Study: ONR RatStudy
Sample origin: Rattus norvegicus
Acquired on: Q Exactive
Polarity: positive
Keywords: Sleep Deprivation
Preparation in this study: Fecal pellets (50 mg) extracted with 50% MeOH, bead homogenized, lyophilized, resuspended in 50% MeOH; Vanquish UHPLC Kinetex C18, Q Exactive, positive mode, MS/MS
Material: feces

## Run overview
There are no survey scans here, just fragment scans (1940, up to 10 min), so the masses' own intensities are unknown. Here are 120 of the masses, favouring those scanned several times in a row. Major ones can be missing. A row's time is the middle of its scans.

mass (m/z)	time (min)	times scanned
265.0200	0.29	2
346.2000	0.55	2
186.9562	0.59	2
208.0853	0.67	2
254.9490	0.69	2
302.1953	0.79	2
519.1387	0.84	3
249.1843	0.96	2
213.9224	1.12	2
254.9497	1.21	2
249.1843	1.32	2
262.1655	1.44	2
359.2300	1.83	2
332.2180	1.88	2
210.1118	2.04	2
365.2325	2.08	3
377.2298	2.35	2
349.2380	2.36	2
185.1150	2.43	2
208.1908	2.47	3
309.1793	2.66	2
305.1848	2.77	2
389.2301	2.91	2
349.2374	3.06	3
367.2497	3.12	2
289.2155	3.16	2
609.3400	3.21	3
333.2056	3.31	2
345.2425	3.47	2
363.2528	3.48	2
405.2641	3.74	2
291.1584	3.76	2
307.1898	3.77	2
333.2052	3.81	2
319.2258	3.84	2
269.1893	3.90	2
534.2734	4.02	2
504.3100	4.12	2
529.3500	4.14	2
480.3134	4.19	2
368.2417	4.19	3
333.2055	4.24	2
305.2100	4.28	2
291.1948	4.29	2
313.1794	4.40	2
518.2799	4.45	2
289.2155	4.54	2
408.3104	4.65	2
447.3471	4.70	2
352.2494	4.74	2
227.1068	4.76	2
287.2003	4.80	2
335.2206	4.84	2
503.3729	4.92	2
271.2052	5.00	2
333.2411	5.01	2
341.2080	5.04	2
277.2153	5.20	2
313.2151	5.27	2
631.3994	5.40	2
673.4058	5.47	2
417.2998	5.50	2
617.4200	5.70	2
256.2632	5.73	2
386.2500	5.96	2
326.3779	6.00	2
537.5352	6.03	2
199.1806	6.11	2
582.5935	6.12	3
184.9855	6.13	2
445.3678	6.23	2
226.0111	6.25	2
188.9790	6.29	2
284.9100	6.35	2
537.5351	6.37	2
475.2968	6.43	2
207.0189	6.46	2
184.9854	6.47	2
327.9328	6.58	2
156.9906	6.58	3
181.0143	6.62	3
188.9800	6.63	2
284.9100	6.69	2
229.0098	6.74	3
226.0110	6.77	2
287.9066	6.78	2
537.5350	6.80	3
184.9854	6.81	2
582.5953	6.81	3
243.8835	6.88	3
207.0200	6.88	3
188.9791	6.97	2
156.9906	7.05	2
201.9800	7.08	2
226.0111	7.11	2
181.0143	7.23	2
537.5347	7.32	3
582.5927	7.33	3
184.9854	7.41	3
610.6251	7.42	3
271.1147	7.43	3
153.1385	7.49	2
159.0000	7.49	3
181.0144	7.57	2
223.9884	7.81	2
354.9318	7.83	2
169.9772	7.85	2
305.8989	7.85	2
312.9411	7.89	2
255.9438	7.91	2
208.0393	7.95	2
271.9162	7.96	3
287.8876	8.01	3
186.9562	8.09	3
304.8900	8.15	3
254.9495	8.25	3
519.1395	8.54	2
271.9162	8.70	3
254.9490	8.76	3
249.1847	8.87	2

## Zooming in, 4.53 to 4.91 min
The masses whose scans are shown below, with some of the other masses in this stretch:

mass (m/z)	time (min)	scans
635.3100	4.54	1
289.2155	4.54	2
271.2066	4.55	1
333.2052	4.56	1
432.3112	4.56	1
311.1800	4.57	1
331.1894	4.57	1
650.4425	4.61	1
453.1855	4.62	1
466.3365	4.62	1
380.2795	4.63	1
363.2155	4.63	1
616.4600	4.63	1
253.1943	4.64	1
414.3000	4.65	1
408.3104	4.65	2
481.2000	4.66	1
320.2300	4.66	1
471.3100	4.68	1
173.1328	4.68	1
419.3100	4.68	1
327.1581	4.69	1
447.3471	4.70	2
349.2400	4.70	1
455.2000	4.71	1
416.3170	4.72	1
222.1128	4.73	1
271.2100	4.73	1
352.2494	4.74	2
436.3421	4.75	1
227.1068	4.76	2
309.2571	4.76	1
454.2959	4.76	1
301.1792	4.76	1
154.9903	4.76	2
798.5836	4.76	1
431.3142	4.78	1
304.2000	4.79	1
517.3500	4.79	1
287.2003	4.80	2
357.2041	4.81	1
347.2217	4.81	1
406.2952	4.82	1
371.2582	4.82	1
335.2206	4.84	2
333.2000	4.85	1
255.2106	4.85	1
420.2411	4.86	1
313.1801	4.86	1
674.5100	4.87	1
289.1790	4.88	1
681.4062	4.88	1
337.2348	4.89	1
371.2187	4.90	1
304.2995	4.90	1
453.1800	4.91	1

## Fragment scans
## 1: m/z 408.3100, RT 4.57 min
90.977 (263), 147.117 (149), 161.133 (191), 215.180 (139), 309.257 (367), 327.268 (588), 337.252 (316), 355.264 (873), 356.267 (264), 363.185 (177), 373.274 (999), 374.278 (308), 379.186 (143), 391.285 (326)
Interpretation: [M+NH4]+ of C24H38O4; best candidate, uncertain: 12-Ketolithocholic acid, CC(CCC(=O)O)C1CCC2C3CCC4CC(O)CCC4(C)C3CC(=O)C12C. Likely class: Steroids and steroid derivatives.
Fragment ions:
- 391.285 C24H39O4+
- 373.274 C24H37O3+
- 355.264 C24H35O2+
- 337.252 C24H33O+
- 327.268 C23H35O+
- 309.257 C23H33+
- 215.180 C16H23+
- 161.133 C12H17+
- 147.117 C11H15+
Candidates for C24H38O4 [M+NH4]+, with the chance of each:
- 12-Ketolithocholic acid, CC(CCC(=O)O)C1CCC2C3CCC4CC(O)CCC4(C)C3CC(=O)C12C, p=0.56
- 7beta-Hydroxy-12-oxo-5beta-cholan-24-oic Acid, CC(CCC(=O)O)C1CCC2C3C(O)CC4CCCCC4(C)C3CC(=O)C12C, p=0.07
- 3a,7k-chenodeoxy-cholic-acid, CC(CCC(=O)O)C1CCC2C3C(=O)CC4CC(O)CCC4(C)C3CCC12C, p=0.06
- none of these, p=0.31

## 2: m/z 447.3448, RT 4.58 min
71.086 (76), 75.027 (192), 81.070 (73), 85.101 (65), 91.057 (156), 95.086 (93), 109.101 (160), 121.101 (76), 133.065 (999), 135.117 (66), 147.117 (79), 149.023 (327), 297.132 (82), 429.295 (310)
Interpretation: Ion formula probably C28H47O4+. A better scan would help confirm this.
Fragment ions:
- 149.023 C8H5O3+
- 147.117 C11H15+
- 135.117 C10H15+
- 133.065 C9H9O+
- 121.101 C9H13+
- 109.101 C8H13+
- 95.086 C7H11+
- 85.101 C6H13+
- 81.070 C6H9+
- 71.086 C5H11+

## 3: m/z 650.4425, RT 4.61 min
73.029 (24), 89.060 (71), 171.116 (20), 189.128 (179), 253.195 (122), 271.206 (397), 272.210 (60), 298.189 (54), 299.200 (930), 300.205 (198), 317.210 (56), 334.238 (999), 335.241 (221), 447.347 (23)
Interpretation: Ion formula probably C40H60NO6+. Another ion of the same compound would help confirm this.
Fragment ions:
- 334.238 C20H32NO3+
- 317.210 C20H29O3+
- 299.200 C20H27O2+
- 271.206 C19H27O+
- 253.195 C19H25+
- 189.128 C13H17O+

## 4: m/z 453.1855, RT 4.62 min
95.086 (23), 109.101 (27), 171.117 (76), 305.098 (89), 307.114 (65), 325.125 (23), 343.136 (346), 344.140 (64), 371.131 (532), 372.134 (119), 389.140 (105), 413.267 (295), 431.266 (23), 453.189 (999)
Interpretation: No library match. Formula: undetermined. Fragments with one fitting formula: 171.117 C13H15+, 109.101 C8H13+.

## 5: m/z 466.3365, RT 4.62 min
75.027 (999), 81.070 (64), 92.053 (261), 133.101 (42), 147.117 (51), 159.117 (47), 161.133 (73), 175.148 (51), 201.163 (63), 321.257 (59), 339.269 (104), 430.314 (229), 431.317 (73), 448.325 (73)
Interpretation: Likely formula C27H47NO3S ([M+H]+, ion C27H48NO3S+).
Fragment ions:
- 448.325 C27H46NO2S+
- 430.314 C27H44NOS+
- 339.269 C24H35O+
- 321.257 C24H33+
- 201.163 C15H21+
- 175.148 C13H19+
- 161.133 C12H17+
- 159.117 C12H15+
- 147.117 C11H15+
- 133.101 C10H13+
- 92.053 C3H10NS+
- 81.070 C6H9+
- 75.027 C3H7S+
Candidates for C27H47NO3S [M+H]+, with the chance of each:
- CSCCNC(=O)CCC(C)C1CCC2C3CCC4CC(O)CCC4(C)C3CC(O)C12C, p=0.16
- CSCCNC(=O)CCC(C)C1CCC2C3C(O)CC4CC(O)CCC4(C)C3CCC12C, p=0.11
- CSCCNC(=O)CCC(C)C1CCC2C3CC(O)C4CC(O)CCC4(C)C3CCC12C (in silico), p=0.03
- none of these, p=0.70

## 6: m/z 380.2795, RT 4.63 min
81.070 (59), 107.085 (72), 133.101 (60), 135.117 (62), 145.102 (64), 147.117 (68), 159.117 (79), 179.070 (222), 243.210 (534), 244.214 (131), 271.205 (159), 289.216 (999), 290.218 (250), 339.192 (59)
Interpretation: Likely formula C22H34O4 ([M+NH4]+, ion C22H38NO4+).
Fragment ions:
- 289.216 C19H29O2+
- 271.205 C19H27O+
- 243.210 C18H27+
- 179.070 C10H11O3+
- 159.117 C12H15+
- 147.117 C11H15+
- 145.102 C11H13+
- 135.117 C10H15+
- 133.101 C10H13+
- 107.085 C8H11+
- 81.070 C6H9+
Candidates for C22H34O4 [M+NH4]+, with the chance of each:
- C=C1CCC2C(C)(C(=O)OC)CCCC2(C)C1CCC(C)=CC(=O)OC, p=0.07
- CCOC(=O)C1(C)CCCC2(C)C1CCC13CC(C)(CCC12)C(O)C3=O, p=0.03
- none of these, p=0.90

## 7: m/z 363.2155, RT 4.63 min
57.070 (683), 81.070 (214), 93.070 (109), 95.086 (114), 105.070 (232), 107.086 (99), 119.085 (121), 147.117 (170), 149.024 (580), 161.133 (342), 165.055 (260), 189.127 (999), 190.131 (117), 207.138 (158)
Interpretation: Likely formula C21H30O5 ([M+H]+, ion C21H31O5+). A better scan would help confirm this.
Fragment ions:
- 207.138 C13H19O2+
- 189.127 C13H17O+
- 165.055 C9H9O3+
- 161.133 C12H17+
- 149.024 C8H5O3+
- 147.117 C11H15+
- 119.085 C9H11+
- 107.086 C8H11+
- 105.070 C8H9+
- 95.086 C7H11+
- 93.070 C7H9+
- 81.070 C6H9+
- 57.070 C4H9+

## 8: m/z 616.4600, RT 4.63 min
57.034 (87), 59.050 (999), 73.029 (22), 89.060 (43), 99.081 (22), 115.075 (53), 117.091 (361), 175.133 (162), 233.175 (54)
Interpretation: Likely PPG (10), CC(O)COC(C)COC(C)COC(C)COC(C)COC(C)COC(C)COC(C)COC(C)COC(C)CO (C30H62O11, [M+NH4]+). Likely class: Organooxygen compounds.
Fragment ions:
- 233.175 C12H25O4+
- 175.133 C9H19O3+
- 117.091 C6H13O2+
- 115.075 C6H11O2+
- 89.060 C4H9O2+ from *COC(C)CO
- 59.050 C3H7O+
- 57.034 C3H5O+
Candidates for C30H62O11 [M+NH4]+, with the chance of each:
- PPG (10), CC(O)COC(C)COC(C)COC(C)COC(C)COC(C)COC(C)COC(C)COC(C)COC(C)CO, p=0.81
- CC(O)COC(C)COC(C)COC(C)COC(C)COCC(C)OCC(C)OCC(C)OCC(C)OCC(C)O, p=0.06
- none of these, p=0.13

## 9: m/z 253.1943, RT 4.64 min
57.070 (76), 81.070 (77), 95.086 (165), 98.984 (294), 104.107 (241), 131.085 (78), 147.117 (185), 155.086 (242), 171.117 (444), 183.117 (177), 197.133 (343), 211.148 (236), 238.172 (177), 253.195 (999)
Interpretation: Ion formula probably C19H25+. A better scan would help confirm this.
Fragment ions:
- 253.195 precursor
- 238.172 C18H22+•
- 211.148 C16H19+
- 197.133 C15H17+
- 183.117 C14H15+
- 171.117 C13H15+
- 155.086 C12H11+
- 147.117 C11H15+
- 131.085 C10H11+
- 95.086 C7H11+
- 81.070 C6H9+
- 57.070 C4H9+

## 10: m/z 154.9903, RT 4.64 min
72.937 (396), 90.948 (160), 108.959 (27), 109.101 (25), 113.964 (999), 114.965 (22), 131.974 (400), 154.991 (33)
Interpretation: Likely inorganic or metal-containing ion.

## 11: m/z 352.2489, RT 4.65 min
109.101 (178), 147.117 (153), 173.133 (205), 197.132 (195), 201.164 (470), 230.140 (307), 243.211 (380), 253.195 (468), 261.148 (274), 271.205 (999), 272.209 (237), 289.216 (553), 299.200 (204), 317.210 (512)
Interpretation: Ion formula C20H34NO4+; adduct and structure open.
Fragment ions:
- 317.210 C20H29O3+
- 299.200 C20H27O2+
- 289.216 C19H29O2+
- 271.205 C19H27O+
- 253.195 C19H25+
- 243.211 C18H27+
- 230.140 C11H20NO4+
- 201.164 C15H21+
- 173.133 C13H17+
- 147.117 C11H15+
- 109.101 C8H13+

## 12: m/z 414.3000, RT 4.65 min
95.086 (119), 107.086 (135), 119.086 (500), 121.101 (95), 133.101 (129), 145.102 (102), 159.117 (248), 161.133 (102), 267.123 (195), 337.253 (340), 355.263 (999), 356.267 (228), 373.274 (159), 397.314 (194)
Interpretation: Tentatively Glycoursodeoxycholic acid, CC(CCC(=O)NCC(=O)O)C1CCC2C3C(O)CC4CC(O)CCC4(C)C3CCC12C or a related isomer (C26H43NO5, [M+H-2H2O]+). A better scan would help confirm this.
Fragment ions:
- 373.274 C24H37O3+
- 355.263 C24H35O2+
- 337.253 C24H33O+
- 161.133 C12H17+
- 159.117 C12H15+
- 145.102 C11H13+
- 133.101 C10H13+
- 121.101 C9H13+
- 119.086 C9H11+
- 107.086 C8H11+
- 95.086 C7H11+
Candidates, with the chance of each:
- Glycoursodeoxycholic acid, CC(CCC(=O)NCC(=O)O)C1CCC2C3C(O)CC4CC(O)CCC4(C)C3CCC12C as [M+H-2H2O]+, p=0.18
- Glycohyodeoxycholic acid, CC(CCC(=O)NCC(=O)O)C1CCC2C3CC(O)C4CC(O)CCC4(C)C3CCC12C as [M+H-2H2O]+, p=0.08
- CC(CCC(=O)O)C1CCC2C3C(O)CC4CC(OC(=O)CN)CCC4(C)C3CCC12C as [M+H-2H2O]+, p=0.06
- CC(CCC(=O)NCC(=O)O)C1CCC2C3CC=C4CC(O)CCC4(C)C3CCC12C as [M+H-H2O]+, p=0.04
- none of these, p=0.64

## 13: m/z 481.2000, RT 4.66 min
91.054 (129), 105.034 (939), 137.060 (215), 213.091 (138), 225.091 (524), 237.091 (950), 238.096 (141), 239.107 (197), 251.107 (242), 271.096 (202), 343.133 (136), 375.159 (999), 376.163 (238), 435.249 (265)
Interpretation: Likely formula C31H28O5 ([M+H]+, ion C31H29O5+).
Fragment ions:
- 375.159 C24H23O4+
- 343.133 C23H19O3+
- 271.096 C16H15O4+
- 251.107 C17H15O2+
- 239.107 C16H15O2+
- 237.091 C16H13O2+
- 225.091 C15H13O2+
- 213.091 C14H13O2+
- 137.060 C8H9O2+
- 105.034 C7H5O+
- 91.054 C7H7+

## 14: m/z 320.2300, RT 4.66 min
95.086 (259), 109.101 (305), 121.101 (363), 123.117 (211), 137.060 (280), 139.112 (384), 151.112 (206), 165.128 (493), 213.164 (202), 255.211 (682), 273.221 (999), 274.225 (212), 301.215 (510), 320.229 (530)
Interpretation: Ion formula probably C20H31O3+. The selected precursor is its M+1 isotope peak.

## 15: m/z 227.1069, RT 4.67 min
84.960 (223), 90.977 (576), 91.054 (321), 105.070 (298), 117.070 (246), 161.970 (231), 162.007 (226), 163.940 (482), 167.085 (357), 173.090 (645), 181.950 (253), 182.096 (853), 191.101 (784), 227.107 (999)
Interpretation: Ion formula probably C15H15O2+. Some main peaks are unassigned, so the spectrum may be mixed.

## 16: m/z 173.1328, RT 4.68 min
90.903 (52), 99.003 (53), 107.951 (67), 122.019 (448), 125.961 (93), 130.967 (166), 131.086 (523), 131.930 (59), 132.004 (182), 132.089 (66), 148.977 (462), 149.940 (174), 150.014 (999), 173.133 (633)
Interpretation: Ion formula C13H17+; adduct and structure open. A better scan would help confirm this. Some main peaks are unassigned, so the spectrum may be mixed.

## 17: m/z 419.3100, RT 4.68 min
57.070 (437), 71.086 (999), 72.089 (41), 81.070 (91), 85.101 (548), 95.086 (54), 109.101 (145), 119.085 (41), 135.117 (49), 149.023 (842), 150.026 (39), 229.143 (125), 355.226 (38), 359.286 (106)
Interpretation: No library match. Formula: undetermined. Fragments with one fitting formula: 109.101 C8H13+, 95.086 C7H11+, 85.101 C6H13+, 81.070 C6H9+, 71.086 C5H11+, 57.070 C4H9+.

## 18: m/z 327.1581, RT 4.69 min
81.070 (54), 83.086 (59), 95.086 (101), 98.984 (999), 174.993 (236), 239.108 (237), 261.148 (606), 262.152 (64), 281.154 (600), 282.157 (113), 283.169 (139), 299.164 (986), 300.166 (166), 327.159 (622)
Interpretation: Ion formula probably C20H23O4+.
Fragment ions:
- 327.159 precursor
- 299.164 C19H23O3+
- 283.169 C19H23O2+
- 281.154 C19H21O2+
- 261.148 C16H21O3+
- 239.108 C16H15O2+
- 95.086 C7H11+
- 83.086 C6H11+
- 81.070 C6H9+

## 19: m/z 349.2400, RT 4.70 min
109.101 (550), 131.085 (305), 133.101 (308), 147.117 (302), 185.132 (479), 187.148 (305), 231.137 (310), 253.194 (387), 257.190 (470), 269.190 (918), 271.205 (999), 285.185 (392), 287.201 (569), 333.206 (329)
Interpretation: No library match. Formula: undetermined. Fragments with one fitting formula: 147.117 C11H15+, 133.101 C10H13+, 131.085 C10H11+, 109.101 C8H13+.

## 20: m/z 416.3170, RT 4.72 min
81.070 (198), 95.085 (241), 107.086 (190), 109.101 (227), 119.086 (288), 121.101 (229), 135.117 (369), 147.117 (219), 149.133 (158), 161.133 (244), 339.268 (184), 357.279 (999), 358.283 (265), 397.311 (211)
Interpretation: Ion formula C26H42NO3+; adduct and structure open.
Fragment ions:
- 357.279 C24H37O2+
- 339.268 C24H35O+
- 161.133 C12H17+
- 149.133 C11H17+
- 147.117 C11H15+
- 135.117 C10H15+
- 121.101 C9H13+
- 119.086 C9H11+
- 109.101 C8H13+
- 107.086 C8H11+
- 95.085 C7H11+
- 81.070 C6H9+

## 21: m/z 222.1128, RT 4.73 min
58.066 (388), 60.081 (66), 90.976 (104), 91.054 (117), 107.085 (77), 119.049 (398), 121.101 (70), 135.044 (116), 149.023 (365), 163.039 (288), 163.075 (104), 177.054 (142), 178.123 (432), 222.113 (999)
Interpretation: Ion formula C12H16NO3+; adduct and structure open.
Fragment ions:
- 222.113 precursor
- 178.123 C11H16NO+
- 177.054 C10H9O3+
- 163.075 C10H11O2+
- 163.039 C9H7O3+
- 149.023 C8H5O3+
- 135.044 C8H7O2+
- 121.101 C9H13+
- 119.049 C8H7O+
- 107.085 C8H11+
- 91.054 C7H7+
- 60.081 C3H10N+
- 58.066 C3H8N+
Candidates for C12H16NO3 [M]+, with the chance of each:
- C[N+](C)(C)CC(=O)c1ccc(C(=O)O)cc1 (in silico), p=0.09
- C[N+](C)(C)C(C(=O)O)C(=O)c1ccccc1 (in silico), p=0.07
- none of these, p=0.84

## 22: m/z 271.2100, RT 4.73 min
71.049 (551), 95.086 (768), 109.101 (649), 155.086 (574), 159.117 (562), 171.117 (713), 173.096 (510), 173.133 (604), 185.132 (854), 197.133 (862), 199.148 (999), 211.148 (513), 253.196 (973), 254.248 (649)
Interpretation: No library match. Formula: undetermined. Fragments with one fitting formula: 109.101 C8H13+, 95.086 C7H11+.

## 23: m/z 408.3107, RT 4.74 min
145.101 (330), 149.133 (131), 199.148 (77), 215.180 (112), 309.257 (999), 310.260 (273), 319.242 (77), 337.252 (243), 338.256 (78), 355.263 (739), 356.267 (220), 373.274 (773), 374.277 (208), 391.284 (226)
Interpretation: Tentative: 12-Ketolithocholic acid (C24H38O4, [M+NH4]+), CC(CCC(=O)O)C1CCC2C3CCC4CC(O)CCC4(C)C3CC(=O)C12C, or a close isomer.
Fragment ions:
- 391.284 C24H39O4+
- 373.274 C24H37O3+
- 355.263 C24H35O2+
- 337.252 C24H33O+
- 309.257 C23H33+
- 215.180 C16H23+
- 199.148 C15H19+
- 149.133 C11H17+
- 145.101 C11H13+

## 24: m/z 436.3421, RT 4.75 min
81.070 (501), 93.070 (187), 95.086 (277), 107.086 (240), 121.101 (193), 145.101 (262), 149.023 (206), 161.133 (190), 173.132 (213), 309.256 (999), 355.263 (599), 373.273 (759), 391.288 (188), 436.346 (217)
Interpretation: Likely formula C26H42O4 ([M+NH4]+, ion C26H46NO4+). Likely class: Steroids and steroid derivatives.
Fragment ions:
- 436.346 precursor
- 373.273 C24H37O3+
- 355.263 C24H35O2+
- 309.256 C23H33+
- 173.132 C13H17+
- 161.133 C12H17+
- 149.023 C8H5O3+
- 145.101 C11H13+
- 121.101 C9H13+
- 107.086 C8H11+
- 95.086 C7H11+
- 93.070 C7H9+
- 81.070 C6H9+
Candidates for C26H42O4 [M+NH4]+, with the chance of each:
- CCOC(=O)CCC(C)C1CCC2C3CCC4CC(O)CCC4(C)C3CC(=O)C12C (in silico), p=0.13
- COC(=O)CCC(C)C1CCC2C3CCC4CC(OC)CCC4(C)C3CC(=O)C12C, p=0.06
- none of these, p=0.81

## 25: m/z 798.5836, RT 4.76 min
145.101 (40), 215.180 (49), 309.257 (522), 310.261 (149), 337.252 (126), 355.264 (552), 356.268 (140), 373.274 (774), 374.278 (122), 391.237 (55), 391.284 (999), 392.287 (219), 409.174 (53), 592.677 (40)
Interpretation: Ion formula probably C48H80NO8+. Another ion of the same compound would help confirm this.
Fragment ions:
- 391.284 C24H39O4+
- 373.274 C24H37O3+
- 355.264 C24H35O2+
- 337.252 C24H33O+
- 309.257 C23H33+
- 215.180 C16H23+
- 145.101 C11H13+

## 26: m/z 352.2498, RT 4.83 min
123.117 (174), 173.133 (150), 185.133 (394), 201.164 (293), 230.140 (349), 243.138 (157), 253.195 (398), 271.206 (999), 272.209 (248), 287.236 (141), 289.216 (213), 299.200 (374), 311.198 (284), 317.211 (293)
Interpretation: Ion formula C20H34NO4+; adduct and structure open.
Fragment ions:
- 317.211 C20H29O3+
- 299.200 C20H27O2+
- 289.216 C19H29O2+
- 271.206 C19H27O+
- 253.195 C19H25+
- 230.140 C11H20NO4+
- 201.164 C15H21+
- 185.133 C14H17+
- 173.133 C13H17+
- 123.117 C9H15+

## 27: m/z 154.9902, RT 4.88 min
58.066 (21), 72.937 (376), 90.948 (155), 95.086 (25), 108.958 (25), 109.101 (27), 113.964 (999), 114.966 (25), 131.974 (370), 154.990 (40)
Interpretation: Likely inorganic or metal-containing ion.

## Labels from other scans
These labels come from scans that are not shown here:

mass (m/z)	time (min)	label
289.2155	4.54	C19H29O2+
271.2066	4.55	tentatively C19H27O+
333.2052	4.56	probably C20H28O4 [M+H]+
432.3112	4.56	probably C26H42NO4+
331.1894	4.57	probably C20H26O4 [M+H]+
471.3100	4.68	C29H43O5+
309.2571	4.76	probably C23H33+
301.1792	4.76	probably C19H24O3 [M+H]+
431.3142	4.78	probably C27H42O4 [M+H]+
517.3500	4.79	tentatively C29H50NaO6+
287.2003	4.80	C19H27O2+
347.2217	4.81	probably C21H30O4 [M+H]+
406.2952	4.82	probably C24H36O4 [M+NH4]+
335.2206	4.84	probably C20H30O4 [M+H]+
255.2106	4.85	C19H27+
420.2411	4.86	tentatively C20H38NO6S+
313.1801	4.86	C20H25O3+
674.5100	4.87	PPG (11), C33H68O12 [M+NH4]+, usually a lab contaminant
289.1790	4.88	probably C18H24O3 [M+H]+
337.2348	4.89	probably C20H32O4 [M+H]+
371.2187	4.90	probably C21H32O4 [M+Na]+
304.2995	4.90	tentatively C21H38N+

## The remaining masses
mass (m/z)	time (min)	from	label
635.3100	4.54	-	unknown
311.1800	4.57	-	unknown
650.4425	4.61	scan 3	tentatively C40H60NO6+
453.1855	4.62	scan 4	unknown
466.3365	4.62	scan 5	probably C27H47NO3S [M+H]+
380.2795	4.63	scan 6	probably C22H34O4 [M+NH4]+
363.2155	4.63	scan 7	probably C21H30O5 [M+H]+
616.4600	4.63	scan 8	likely PPG (10), C30H62O11 [M+NH4]+, usually a lab contaminant
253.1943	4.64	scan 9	tentatively C19H25+
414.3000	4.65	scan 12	tentatively Glycoursodeoxycholic acid or an isomer, C26H43NO5 [M+H-2H2O]+
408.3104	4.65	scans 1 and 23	tentatively 12-Ketolithocholic acid, C24H38O4 [M+NH4]+
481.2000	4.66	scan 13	probably C31H28O5 [M+H]+
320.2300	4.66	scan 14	perhaps an isotope peak of C20H31O3+
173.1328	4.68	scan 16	probably C13H17+ (the spectrum may be mixed)
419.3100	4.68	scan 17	unknown
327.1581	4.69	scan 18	tentatively C20H23O4+
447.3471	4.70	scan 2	tentatively C28H47O4+
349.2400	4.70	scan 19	unknown
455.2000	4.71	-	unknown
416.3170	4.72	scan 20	C26H42NO3+
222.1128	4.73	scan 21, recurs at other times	C12H16NO3+ (perhaps background, or a peak's tail)
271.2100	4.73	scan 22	unknown
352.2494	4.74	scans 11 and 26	C20H34NO4+
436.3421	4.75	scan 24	probably C26H42O4 [M+NH4]+
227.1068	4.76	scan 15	tentatively C15H15O2+ (the spectrum may be mixed)
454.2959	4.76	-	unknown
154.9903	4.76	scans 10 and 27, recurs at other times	probably an inorganic or metal-containing ion (perhaps background, or a peak's tail)
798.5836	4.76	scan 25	tentatively C48H80NO8+
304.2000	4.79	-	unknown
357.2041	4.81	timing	probably [M+Na]+ of the molecule that gives 335.2206 (C20H30O4)
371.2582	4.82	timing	probably [M+H-H2O]+ of the molecule that gives 406.2952 (C24H36O4)
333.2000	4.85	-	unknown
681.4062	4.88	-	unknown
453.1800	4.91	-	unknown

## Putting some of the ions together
- At 4.82 min, 2 masses probably come from one molecule, C24H36O4: 406.2952 [M+NH4]+ and 371.2582 [M+H-H2O]+.
- At 4.84 min, 2 masses probably come from one molecule, C20H30O4: 335.2206 [M+H]+ and 357.2041 [M+Na]+.